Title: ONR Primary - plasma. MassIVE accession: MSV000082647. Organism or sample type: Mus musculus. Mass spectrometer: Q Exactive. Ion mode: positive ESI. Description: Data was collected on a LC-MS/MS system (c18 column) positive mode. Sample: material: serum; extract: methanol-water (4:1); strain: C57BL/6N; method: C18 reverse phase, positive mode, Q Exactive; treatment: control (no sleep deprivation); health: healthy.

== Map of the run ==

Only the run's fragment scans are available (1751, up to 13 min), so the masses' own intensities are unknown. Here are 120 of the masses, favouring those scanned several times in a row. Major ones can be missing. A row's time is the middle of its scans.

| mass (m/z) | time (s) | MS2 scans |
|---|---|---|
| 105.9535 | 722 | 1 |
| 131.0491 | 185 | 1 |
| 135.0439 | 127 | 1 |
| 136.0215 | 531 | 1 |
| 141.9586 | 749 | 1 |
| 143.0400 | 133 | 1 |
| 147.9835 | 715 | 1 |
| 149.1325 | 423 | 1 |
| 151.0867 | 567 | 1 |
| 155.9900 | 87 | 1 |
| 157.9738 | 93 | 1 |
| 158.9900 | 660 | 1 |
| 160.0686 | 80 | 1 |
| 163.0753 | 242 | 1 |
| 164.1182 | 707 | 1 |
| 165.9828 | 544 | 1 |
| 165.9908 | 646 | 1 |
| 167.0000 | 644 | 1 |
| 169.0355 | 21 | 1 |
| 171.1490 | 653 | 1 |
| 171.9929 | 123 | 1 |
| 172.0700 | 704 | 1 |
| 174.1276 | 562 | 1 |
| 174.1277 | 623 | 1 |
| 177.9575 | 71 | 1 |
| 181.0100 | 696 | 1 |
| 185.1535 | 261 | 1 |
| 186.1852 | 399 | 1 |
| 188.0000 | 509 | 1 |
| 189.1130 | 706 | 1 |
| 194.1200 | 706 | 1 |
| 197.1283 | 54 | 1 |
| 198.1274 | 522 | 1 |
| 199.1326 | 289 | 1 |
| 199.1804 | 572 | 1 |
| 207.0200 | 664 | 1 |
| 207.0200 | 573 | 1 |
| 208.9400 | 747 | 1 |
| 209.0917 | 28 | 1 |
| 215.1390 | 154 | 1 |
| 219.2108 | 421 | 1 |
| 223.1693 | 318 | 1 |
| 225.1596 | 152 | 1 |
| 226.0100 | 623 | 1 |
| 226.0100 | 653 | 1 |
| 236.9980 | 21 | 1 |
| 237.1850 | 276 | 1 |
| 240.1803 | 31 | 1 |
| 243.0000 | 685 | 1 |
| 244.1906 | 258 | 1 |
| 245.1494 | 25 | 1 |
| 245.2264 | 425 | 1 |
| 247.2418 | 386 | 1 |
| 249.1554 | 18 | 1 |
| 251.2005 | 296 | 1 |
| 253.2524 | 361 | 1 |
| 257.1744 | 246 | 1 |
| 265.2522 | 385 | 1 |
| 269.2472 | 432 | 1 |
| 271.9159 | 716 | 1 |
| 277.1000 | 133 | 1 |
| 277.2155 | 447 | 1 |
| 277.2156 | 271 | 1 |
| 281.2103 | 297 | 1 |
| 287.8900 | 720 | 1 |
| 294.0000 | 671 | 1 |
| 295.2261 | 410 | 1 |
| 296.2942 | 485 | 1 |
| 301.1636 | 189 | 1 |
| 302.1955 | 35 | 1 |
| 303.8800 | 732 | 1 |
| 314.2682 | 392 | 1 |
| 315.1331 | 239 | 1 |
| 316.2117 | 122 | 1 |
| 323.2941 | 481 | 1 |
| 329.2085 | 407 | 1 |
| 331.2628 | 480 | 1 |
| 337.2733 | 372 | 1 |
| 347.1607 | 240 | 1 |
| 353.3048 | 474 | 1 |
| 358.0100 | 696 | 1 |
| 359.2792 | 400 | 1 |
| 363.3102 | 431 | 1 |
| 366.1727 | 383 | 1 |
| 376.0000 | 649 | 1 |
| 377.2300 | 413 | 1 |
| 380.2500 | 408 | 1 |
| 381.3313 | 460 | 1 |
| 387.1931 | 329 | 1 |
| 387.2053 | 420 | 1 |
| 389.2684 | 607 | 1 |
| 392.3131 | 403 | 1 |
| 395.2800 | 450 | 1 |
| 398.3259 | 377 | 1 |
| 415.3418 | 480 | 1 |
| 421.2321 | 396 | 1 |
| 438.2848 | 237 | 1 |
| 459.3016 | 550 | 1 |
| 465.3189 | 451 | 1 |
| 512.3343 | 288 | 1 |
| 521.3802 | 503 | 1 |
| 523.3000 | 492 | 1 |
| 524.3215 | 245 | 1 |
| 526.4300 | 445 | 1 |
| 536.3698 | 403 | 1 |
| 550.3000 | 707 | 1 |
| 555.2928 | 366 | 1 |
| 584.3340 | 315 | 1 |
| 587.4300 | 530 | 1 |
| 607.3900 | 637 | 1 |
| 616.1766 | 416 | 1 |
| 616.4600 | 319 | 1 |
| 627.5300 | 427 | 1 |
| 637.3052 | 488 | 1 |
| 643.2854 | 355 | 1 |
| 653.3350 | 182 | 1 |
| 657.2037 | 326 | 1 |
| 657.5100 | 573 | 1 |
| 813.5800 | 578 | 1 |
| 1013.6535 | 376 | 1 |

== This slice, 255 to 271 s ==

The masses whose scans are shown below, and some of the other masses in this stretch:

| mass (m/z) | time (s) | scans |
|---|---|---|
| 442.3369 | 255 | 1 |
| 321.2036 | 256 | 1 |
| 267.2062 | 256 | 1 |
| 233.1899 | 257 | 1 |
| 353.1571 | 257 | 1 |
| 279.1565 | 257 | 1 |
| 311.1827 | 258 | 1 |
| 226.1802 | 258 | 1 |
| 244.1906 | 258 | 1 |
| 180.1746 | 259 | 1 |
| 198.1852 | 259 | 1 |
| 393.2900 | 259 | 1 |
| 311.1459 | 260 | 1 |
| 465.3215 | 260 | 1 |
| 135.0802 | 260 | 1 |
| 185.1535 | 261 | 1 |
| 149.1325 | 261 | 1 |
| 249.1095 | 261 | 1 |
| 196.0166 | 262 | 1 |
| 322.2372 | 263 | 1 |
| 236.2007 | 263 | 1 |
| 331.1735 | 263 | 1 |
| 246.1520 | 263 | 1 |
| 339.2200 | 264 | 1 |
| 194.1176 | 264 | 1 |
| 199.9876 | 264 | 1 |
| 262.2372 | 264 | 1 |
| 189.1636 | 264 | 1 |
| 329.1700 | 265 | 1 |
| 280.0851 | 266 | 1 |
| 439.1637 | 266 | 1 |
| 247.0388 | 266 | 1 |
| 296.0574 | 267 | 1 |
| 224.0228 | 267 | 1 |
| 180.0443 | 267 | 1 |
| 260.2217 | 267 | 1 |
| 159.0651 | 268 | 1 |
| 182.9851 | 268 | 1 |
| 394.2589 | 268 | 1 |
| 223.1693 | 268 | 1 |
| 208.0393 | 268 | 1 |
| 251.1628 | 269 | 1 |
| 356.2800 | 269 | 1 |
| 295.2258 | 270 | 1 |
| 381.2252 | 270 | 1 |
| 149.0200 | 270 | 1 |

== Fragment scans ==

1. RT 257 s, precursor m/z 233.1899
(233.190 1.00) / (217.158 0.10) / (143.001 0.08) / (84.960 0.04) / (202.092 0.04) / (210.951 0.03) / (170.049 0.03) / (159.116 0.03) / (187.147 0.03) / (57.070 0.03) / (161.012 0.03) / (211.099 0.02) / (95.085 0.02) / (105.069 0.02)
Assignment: Ion formula C16H25O+; adduct and structure open.

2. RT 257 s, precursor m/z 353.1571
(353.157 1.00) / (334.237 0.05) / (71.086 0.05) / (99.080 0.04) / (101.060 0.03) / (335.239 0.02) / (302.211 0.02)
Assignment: Ion C16H26NaO7+, likely [M+Na]+ of C16H26O7; structure open. Another ion of the same compound would help confirm this.
Assigned peaks:
- m/z 353.157 C16H26NaO7+ (precursor)
- m/z 101.060 C5H9O2+
- m/z 99.080 C6H11O+
- m/z 71.086 C5H11+

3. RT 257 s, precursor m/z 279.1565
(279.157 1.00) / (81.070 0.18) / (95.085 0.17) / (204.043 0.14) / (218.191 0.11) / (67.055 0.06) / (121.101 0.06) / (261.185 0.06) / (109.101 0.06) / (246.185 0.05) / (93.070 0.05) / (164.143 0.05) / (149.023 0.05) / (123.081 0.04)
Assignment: Small ions: 121.101 C9H13+, 109.101 C8H13+, 95.085 C7H11+, 93.070 C7H9+, 81.070 C6H9+, 67.055 C5H7+. No confident formula. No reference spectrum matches.

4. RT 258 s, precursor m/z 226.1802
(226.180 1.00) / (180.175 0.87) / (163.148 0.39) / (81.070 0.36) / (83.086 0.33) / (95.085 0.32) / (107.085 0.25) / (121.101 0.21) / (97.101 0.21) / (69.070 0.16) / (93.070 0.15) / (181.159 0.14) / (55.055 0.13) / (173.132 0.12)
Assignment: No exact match. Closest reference: FA 13:1;O2 ([M+H-H2O]+ 227.1642), shifted by -0.9840 (+HN -O). Ion formula C13H24NO2+. Suggests O replaced by NH (such as acid to amide). Treat the relationship as a lead only.
Assigned peaks:
- m/z 226.180 C13H24NO2+ (precursor)
- m/z 181.159 C12H21O+ (loss of CH3NO)
- m/z 180.175 C12H22N+ (loss of CH2O2)
- m/z 163.148 C12H19+ (loss of CH5NO2)
- m/z 121.101 C9H13+
- m/z 107.085 C8H11+
- m/z 97.101 C7H13+
- m/z 95.085 C7H11+
- m/z 93.070 C7H9+
- m/z 83.086 C6H11+
- m/z 81.070 C6H9+
- m/z 69.070 C5H9+
- m/z 55.055 C4H7+

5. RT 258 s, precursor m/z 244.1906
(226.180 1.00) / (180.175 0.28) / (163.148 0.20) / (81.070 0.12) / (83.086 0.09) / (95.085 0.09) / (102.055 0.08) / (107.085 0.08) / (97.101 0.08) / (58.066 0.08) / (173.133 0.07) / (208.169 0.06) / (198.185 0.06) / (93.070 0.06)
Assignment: Ion C13H26NO3+, likely [M+H]+ of C13H25NO3; structure open. Likely class: Fatty Acyls.
Assigned peaks:
- m/z 226.180 C13H24NO2+ (loss of H2O)
- m/z 208.169 C13H22NO+ (loss of 2 H2O)
- m/z 198.185 C12H24NO+ (loss of CH2O2)
- m/z 180.175 C12H22N+ (loss of CH2O2 + H2O)
- m/z 173.133 C13H17+
- m/z 163.148 C12H19+
- m/z 107.085 C8H11+
- m/z 102.055 C4H8NO2+
- m/z 97.101 C7H13+
- m/z 95.085 C7H11+
- m/z 93.070 C7H9+
- m/z 83.086 C6H11+
- m/z 81.070 C6H9+
- m/z 58.066 C3H8N+
Possible structures for C13H25NO3 [M+H]+ (probability):
- 13-amino-13-oxotridecanoic acid, NC(=O)CCCCCCCCCCCC(=O)O (in silico) 0.21
- not listed 0.79

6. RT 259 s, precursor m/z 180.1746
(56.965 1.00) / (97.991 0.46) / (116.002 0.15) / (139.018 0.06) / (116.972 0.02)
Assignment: Ion formula C12H22N+; adduct and structure open. May be an in-source fragment. Much of the strong signal is not assigned to this ion.

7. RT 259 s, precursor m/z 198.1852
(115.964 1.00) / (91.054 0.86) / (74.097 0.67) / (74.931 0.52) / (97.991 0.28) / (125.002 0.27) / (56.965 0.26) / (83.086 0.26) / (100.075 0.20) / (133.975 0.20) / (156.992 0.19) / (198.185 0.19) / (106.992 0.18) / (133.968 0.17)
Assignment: Best ion formula, uncertain: C12H24NO+. Much of the strong signal is not assigned to this ion.

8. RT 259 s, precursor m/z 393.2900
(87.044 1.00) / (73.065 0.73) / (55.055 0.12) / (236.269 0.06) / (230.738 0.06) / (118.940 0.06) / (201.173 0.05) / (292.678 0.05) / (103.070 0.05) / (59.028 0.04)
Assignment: Small ions: 87.044 C4H7O2+, 73.065 C4H9O+, 55.055 C4H7+. No confident formula. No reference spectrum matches.

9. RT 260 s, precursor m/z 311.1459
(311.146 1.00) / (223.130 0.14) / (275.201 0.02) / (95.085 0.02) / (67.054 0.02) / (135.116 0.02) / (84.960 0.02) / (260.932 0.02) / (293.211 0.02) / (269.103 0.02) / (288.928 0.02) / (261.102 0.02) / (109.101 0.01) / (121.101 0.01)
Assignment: Best ion formula, uncertain: C14H24NaO6+. A better scan would help confirm this.
Assigned peaks:
- m/z 311.146 C14H24NaO6+ (precursor)
- m/z 223.130 C11H20NaO3+ (loss of C3H4O3)
- m/z 135.116 C10H15+
- m/z 121.101 C9H13+
- m/z 109.101 C8H13+
- m/z 95.085 C7H11+
- m/z 67.054 C5H7+

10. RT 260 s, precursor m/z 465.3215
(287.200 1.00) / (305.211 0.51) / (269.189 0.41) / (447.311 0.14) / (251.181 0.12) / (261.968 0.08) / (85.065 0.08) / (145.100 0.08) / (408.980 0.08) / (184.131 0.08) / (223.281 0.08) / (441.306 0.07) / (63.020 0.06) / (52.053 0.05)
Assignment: Mass differences fit H2O to 447.311. Small ions: 85.065 C5H9O+. Candidate ion formulas, none certain: C28H41N4O2+, score 0.32. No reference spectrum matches.

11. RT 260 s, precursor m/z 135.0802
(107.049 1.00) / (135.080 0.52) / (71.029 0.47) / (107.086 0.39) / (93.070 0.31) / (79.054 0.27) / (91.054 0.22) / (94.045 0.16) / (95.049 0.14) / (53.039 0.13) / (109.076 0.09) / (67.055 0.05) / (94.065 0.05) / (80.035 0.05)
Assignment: Ion formula C9H11O+; adduct and structure open.
Assigned peaks:
- m/z 135.080 C9H11O+ (precursor)
- m/z 107.086 C8H11+ (loss of CO)
- m/z 107.049 C7H7O+ (loss of C2H4)
- m/z 95.049 C6H7O+ (loss of C3H4)
- m/z 93.070 C7H9+ (loss of C2H2O)
- m/z 91.054 C7H7+ (loss of C2H4O)
- m/z 79.054 C6H7+ (loss of C3H4O)
- m/z 67.055 C5H7+ (loss of C4H4O)
- m/z 53.039 C4H5+ (loss of C5H6O)
Possible structures (probability):
- Chavicol, C=CCc1ccc(O)cc1 as [M+H]+ 0.06
- 1-phenoxypropan-2-ol, CC(O)COc1ccccc1 as [M+H-H2O]+ 0.04
- not listed 0.90

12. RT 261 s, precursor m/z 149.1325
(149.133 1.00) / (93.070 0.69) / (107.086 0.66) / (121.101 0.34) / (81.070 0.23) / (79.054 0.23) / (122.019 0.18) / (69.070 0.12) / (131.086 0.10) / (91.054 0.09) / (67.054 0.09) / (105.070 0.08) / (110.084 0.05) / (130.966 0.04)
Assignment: Ion formula C11H17+; adduct and structure open.
Assigned peaks:
- m/z 149.133 C11H17+ (precursor)
- m/z 121.101 C9H13+ (loss of C2H4)
- m/z 107.086 C8H11+ (loss of C3H6)
- m/z 105.070 C8H9+ (loss of C3H8)
- m/z 93.070 C7H9+ (loss of C4H8)
- m/z 91.054 C7H7+ (loss of C4H10)
- m/z 81.070 C6H9+ (loss of C5H8)
- m/z 79.054 C6H7+ (loss of C5H10)
- m/z 69.070 C5H9+ (loss of C6H8)
- m/z 67.054 C5H7+ (loss of C6H10)

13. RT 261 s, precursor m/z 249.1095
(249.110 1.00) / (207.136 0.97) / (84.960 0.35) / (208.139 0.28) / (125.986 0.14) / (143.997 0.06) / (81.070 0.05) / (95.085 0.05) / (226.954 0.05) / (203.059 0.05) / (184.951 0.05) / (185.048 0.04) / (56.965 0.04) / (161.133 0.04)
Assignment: Small ions: 95.085 C7H11+, 81.070 C6H9+. No confident formula. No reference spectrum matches.

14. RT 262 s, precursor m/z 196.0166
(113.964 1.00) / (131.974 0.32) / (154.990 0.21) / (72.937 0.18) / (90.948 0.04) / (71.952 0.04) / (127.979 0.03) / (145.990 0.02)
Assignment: Likely inorganic or metal-containing ion.

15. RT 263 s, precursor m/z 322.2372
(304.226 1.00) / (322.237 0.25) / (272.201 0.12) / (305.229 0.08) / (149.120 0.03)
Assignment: Ion C19H32NO3+, likely [M+H]+ of C19H31NO3; structure open.
Assigned peaks:
- m/z 322.237 C19H32NO3+ (precursor)
- m/z 304.226 C19H30NO2+ (loss of H2O)
- m/z 272.201 C18H26NO+

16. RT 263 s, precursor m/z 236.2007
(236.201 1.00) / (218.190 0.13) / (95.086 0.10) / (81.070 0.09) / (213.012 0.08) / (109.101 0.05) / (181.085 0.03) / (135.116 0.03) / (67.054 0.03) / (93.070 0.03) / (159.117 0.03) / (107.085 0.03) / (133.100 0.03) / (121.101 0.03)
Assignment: Ion formula C15H26NO+; adduct and structure open.
Assigned peaks:
- m/z 236.201 C15H26NO+ (precursor)
- m/z 218.190 C15H24N+ (loss of H2O)
- m/z 159.117 C12H15+
- m/z 135.116 C10H15+
- m/z 133.100 C10H13+
- m/z 121.101 C9H13+
- m/z 109.101 C8H13+
- m/z 107.085 C8H11+
- m/z 95.086 C7H11+
- m/z 93.070 C7H9+
- m/z 81.070 C6H9+
- m/z 67.054 C5H7+

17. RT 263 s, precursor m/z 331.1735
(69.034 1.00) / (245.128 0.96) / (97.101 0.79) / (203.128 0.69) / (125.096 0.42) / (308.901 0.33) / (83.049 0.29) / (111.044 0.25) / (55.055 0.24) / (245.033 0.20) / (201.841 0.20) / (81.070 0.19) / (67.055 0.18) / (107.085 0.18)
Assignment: Small ions: 125.096 C8H13O+, 111.044 C6H7O2+, 107.085 C8H11+, 97.101 C7H13+, 83.049 C5H7O+, 81.070 C6H9+, 69.034 C4H5O+, 67.055 C5H7+, 55.055 C4H7+. No confident formula. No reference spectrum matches.

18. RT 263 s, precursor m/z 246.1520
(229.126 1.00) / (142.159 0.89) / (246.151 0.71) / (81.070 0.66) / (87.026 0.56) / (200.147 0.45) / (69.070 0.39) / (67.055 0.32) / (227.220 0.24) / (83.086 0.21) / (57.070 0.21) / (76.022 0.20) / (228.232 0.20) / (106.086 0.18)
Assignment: [M+H]+ of C12H23NO2S; best candidate, uncertain: 2-octyl-1,3-thiazolidine-4-carboxylic acid, CCCCCCCCC1NC(C(=O)O)CS1.
Assigned peaks:
- m/z 246.151 C12H24NO2S+ (precursor)
- m/z 229.126 C12H21O2S+ (loss of NH3)
- m/z 200.147 C11H22NS+ (loss of CH2O2)
- m/z 142.159 C9H20N+
- m/z 106.086 C4H12NO2+
- m/z 87.026 C4H7S+
- m/z 83.086 C6H11+
- m/z 81.070 C6H9+
- m/z 76.022 C2H6NS+
- m/z 69.070 C5H9+
- m/z 67.055 C5H7+
- m/z 57.070 C4H9+
Possible structures for C12H23NO2S [M+H]+ (probability):
- 2-octyl-1,3-thiazolidine-4-carboxylic acid, CCCCCCCCC1NC(C(=O)O)CS1 0.69
- not listed 0.31

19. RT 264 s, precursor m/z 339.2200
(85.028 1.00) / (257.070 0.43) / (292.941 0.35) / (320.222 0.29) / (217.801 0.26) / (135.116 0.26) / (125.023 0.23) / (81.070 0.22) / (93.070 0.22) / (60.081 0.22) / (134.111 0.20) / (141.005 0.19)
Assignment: Small ions: 93.070 C7H9+, 85.028 C4H5O2+, 81.070 C6H9+, 60.081 C3H10N+. Possible markers: 85.028 (the acylcarnitine marker). No confident formula. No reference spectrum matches.

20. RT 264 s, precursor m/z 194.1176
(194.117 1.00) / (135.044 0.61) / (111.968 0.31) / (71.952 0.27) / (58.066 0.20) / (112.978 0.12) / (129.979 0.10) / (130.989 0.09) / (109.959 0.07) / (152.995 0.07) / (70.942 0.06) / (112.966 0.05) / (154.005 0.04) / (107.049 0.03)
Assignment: Ion C11H16NO2+, likely [M]+ of C11H16NO2; structure open.

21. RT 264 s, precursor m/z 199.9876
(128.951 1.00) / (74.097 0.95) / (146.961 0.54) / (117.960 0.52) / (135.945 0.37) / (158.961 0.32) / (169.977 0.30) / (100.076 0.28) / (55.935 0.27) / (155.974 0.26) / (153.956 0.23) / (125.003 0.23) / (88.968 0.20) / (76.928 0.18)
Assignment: Likely inorganic or metal-containing ion.

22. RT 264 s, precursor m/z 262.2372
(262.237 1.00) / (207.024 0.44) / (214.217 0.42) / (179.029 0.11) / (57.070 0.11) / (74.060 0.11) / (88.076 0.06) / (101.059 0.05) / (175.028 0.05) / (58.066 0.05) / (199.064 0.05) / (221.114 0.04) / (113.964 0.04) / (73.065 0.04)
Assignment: Ion formula C14H32NO3+; adduct and structure open. A better scan would help confirm this.
Assigned peaks:
- m/z 262.237 C14H32NO3+ (precursor)
- m/z 214.217 C13H28NO+ (loss of CH4O2)
- m/z 101.059 C5H9O2+
- m/z 88.076 C4H10NO+
- m/z 74.060 C3H8NO+
- m/z 73.065 C4H9O+
- m/z 58.066 C3H8N+
- m/z 57.070 C4H9+

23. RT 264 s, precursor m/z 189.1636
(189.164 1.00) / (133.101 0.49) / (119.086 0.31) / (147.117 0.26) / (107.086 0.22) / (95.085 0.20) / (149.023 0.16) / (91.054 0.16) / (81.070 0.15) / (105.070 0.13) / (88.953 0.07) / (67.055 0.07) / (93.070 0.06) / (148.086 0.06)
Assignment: Ion formula C14H21+; adduct and structure open.
Assigned peaks:
- m/z 189.164 C14H21+ (precursor)
- m/z 147.117 C11H15+ (loss of C3H6)
- m/z 133.101 C10H13+ (loss of C4H8)
- m/z 119.086 C9H11+ (loss of C5H10)
- m/z 107.086 C8H11+ (loss of C6H10)
- m/z 105.070 C8H9+ (loss of C6H12)
- m/z 95.085 C7H11+ (loss of C7H10)
- m/z 93.070 C7H9+ (loss of C7H12)
- m/z 91.054 C7H7+ (loss of C7H14)
- m/z 81.070 C6H9+
- m/z 67.055 C5H7+
Possible structures for C14H22O [M+H-H2O]+ (probability):
- C=C(C)C1CCC2(C)CCC(O)C=C2C1 0.07
- CC1(O)CCC2C=CCC3C(C21)C3(C)C (in silico) 0.03
- CC1=CC2(C=CC(C)O2)C(C(C)C)CC1 0.03
- not listed 0.87

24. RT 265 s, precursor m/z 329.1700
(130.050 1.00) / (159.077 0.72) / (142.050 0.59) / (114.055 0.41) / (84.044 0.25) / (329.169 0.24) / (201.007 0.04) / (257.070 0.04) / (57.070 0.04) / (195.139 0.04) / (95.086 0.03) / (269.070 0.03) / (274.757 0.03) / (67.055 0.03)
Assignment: Candidate ion formulas, none certain: C15H25N2O6+, score 0.68. If right, neutral C15H24N2O6, [M+H]+. If C15H25N2O6+: fragments: 159.077 C6H11N2O3+, 142.050 C6H8NO3+, 130.050 C5H8NO3+, 114.055 C5H8NO2+, 84.044 C4H6NO+. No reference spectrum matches.

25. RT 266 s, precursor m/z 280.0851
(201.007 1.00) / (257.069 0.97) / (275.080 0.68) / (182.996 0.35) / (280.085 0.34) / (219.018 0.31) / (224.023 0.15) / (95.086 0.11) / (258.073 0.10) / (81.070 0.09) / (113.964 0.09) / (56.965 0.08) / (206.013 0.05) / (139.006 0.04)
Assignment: Likely metal adduct ion.

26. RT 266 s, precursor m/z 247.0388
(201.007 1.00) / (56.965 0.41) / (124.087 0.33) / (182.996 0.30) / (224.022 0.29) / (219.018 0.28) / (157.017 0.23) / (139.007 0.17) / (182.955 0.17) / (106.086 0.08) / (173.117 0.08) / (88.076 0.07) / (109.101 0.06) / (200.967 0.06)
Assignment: Small ions: 88.076 C4H10NO+. No confident formula. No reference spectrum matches.

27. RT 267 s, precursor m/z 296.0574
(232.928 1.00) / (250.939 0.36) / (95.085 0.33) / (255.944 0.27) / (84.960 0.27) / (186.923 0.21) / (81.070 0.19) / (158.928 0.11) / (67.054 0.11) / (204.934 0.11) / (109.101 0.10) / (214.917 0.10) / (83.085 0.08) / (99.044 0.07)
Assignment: Likely inorganic or metal-containing ion.

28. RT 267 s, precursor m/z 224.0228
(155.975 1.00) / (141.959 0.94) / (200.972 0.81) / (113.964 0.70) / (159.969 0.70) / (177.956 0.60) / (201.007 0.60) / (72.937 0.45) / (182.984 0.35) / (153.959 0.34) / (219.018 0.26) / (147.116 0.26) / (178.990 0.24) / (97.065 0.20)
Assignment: Likely inorganic or metal-containing ion.

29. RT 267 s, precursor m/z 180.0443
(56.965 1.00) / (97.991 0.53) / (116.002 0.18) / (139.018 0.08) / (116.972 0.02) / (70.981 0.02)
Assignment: Probably not a sample metabolite as such: calcium adduct ion, CaC6H10N3O+.

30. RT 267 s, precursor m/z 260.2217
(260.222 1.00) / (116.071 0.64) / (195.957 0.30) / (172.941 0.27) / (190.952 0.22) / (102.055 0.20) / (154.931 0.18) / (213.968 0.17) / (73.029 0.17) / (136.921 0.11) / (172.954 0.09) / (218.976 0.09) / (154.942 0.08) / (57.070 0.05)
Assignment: [M+H]+ of C14H29NO3; probably CCCCCCCCCCNC(C(=O)O)C(C)O or a near isomer.

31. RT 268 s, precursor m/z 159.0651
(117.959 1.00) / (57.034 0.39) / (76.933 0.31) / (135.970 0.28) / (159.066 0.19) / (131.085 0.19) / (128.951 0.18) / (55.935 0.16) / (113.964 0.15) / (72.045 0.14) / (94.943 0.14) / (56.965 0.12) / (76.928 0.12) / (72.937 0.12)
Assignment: Ion C7H11O4+, likely [M+H]+ of C7H10O4; structure open. Much of the strong signal is not assigned to this ion.

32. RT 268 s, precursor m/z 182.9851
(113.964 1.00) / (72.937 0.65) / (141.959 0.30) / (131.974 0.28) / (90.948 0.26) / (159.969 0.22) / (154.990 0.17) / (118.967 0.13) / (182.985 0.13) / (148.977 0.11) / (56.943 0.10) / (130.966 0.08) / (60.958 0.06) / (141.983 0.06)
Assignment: Likely inorganic or metal-containing ion.

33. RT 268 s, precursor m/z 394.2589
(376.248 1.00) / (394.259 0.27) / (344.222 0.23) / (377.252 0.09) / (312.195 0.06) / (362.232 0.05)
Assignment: Ion C22H36NO5+, likely [M+H]+ of C22H35NO5; structure open.
Assigned peaks:
- m/z 394.259 C22H36NO5+ (precursor)
- m/z 376.248 C22H34NO4+ (loss of H2O)
- m/z 362.232 C21H32NO4+ (loss of CH4O)
- m/z 344.222 C21H30NO3+
- m/z 312.195 C20H26NO2+

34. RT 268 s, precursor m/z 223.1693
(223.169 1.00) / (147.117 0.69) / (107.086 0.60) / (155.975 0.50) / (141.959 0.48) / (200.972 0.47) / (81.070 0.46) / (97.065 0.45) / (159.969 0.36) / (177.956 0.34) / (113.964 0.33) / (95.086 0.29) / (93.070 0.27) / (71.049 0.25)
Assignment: Best ion formula, uncertain: C14H23O2+.
Assigned peaks:
- m/z 223.169 C14H23O2+ (precursor)
- m/z 147.117 C11H15+ (loss of C3H8O2)
- m/z 107.086 C8H11+
- m/z 97.065 C6H9O+
- m/z 95.086 C7H11+
- m/z 93.070 C7H9+
- m/z 81.070 C6H9+
- m/z 71.049 C4H7O+

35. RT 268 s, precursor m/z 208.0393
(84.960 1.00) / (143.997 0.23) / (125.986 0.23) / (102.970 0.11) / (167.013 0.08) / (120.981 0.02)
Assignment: Probably not a sample metabolite as such: calcium adduct ion, CaC7H10N3O2+.

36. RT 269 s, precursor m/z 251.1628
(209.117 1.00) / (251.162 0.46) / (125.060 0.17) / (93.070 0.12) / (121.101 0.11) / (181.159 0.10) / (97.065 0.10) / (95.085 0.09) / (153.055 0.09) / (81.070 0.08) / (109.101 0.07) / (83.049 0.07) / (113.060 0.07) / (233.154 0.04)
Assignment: Best ion formula, uncertain: C15H23O3+. Another ion of the same compound would help confirm this.
Assigned peaks:
- m/z 251.162 C15H23O3+ (precursor)
- m/z 209.117 C12H17O3+ (loss of C3H6)
- m/z 181.159 C12H21O+ (loss of C3H2O2)
- m/z 153.055 C8H9O3+ (loss of C7H14)
- m/z 125.060 C7H9O2+
- m/z 121.101 C9H13+
- m/z 113.060 C6H9O2+
- m/z 109.101 C8H13+
- m/z 97.065 C6H9O+
- m/z 95.085 C7H11+
- m/z 93.070 C7H9+
- m/z 83.049 C5H7O+
- m/z 81.070 C6H9+

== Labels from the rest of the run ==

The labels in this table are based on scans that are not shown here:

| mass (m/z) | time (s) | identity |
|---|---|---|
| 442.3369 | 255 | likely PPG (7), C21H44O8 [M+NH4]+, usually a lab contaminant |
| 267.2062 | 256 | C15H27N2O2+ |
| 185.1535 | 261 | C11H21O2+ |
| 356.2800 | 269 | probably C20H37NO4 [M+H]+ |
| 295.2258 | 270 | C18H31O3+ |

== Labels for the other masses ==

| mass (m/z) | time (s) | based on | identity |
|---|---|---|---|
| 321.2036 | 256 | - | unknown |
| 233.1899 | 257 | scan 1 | probably C16H25O+ |
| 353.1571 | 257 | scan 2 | probably C16H26O7 [M+Na]+ |
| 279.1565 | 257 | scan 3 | unknown |
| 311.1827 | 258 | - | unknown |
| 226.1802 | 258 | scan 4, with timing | probably [M+H-H2O]+ of the molecule that gives 244.1906 (C13H25NO3) |
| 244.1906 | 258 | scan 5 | probably C13H25NO3 [M+H]+ |
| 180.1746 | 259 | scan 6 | probably C12H22N+ (the spectrum may be mixed) |
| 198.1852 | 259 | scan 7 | tentatively C12H24NO+ (the spectrum may be mixed) |
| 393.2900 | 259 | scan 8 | unknown |
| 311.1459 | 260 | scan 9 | tentatively C14H24NaO6+ |
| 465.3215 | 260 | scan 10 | unknown |
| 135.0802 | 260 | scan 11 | C9H11O+ |
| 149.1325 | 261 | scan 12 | C11H17+ |
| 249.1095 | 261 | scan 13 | unknown |
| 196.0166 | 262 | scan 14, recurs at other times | probably an inorganic or metal-containing ion (perhaps background, or a peak's tail) |
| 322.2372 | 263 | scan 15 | probably C19H31NO3 [M+H]+ |
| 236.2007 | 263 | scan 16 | C15H26NO+ |
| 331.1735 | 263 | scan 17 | unknown |
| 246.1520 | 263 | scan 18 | tentatively 2-octyl-1,3-thiazolidine-4-carboxylic acid, C12H23NO2S [M+H]+ |
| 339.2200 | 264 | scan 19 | unknown |
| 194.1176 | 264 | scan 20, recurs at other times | probably C11H16NO2 [M]+ (perhaps background, or a peak's tail) |
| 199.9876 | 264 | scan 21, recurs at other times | probably an inorganic or metal-containing ion (perhaps background, or a peak's tail) |
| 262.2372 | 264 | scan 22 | probably C14H32NO3+ |
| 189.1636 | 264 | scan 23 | C14H21+ |
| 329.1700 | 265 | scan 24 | unknown |
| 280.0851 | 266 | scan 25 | probably a metal adduct ion |
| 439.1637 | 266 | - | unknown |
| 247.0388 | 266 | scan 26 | unknown |
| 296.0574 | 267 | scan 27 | probably an inorganic or metal-containing ion |
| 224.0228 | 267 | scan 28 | probably an inorganic or metal-containing ion |
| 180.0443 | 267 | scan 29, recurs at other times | probably a calcium adduct ion (perhaps background, or a peak's tail) |
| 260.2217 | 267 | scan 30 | likely CCCCCCCCCCNC(C(=O)O)C(C)O or an isomer, C14H29NO3 [M+H]+ |
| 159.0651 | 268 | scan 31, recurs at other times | probably C7H10O4 [M+H]+ (the spectrum may be mixed) (perhaps background, or a peak's tail) |
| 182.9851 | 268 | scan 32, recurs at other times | probably an inorganic or metal-containing ion (perhaps background, or a peak's tail) |
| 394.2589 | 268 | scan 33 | probably C22H35NO5 [M+H]+ |
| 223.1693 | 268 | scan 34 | tentatively C14H23O2+ |
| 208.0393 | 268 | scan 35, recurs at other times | probably a calcium adduct ion (perhaps background, or a peak's tail) |
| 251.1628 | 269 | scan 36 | tentatively C15H23O3+ |
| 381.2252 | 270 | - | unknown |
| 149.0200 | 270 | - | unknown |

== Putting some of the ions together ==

- At 258 s, 2 masses probably come from one molecule, C13H25NO3: 244.1906 [M+H]+ and 226.1802 [M+H-H2O]+.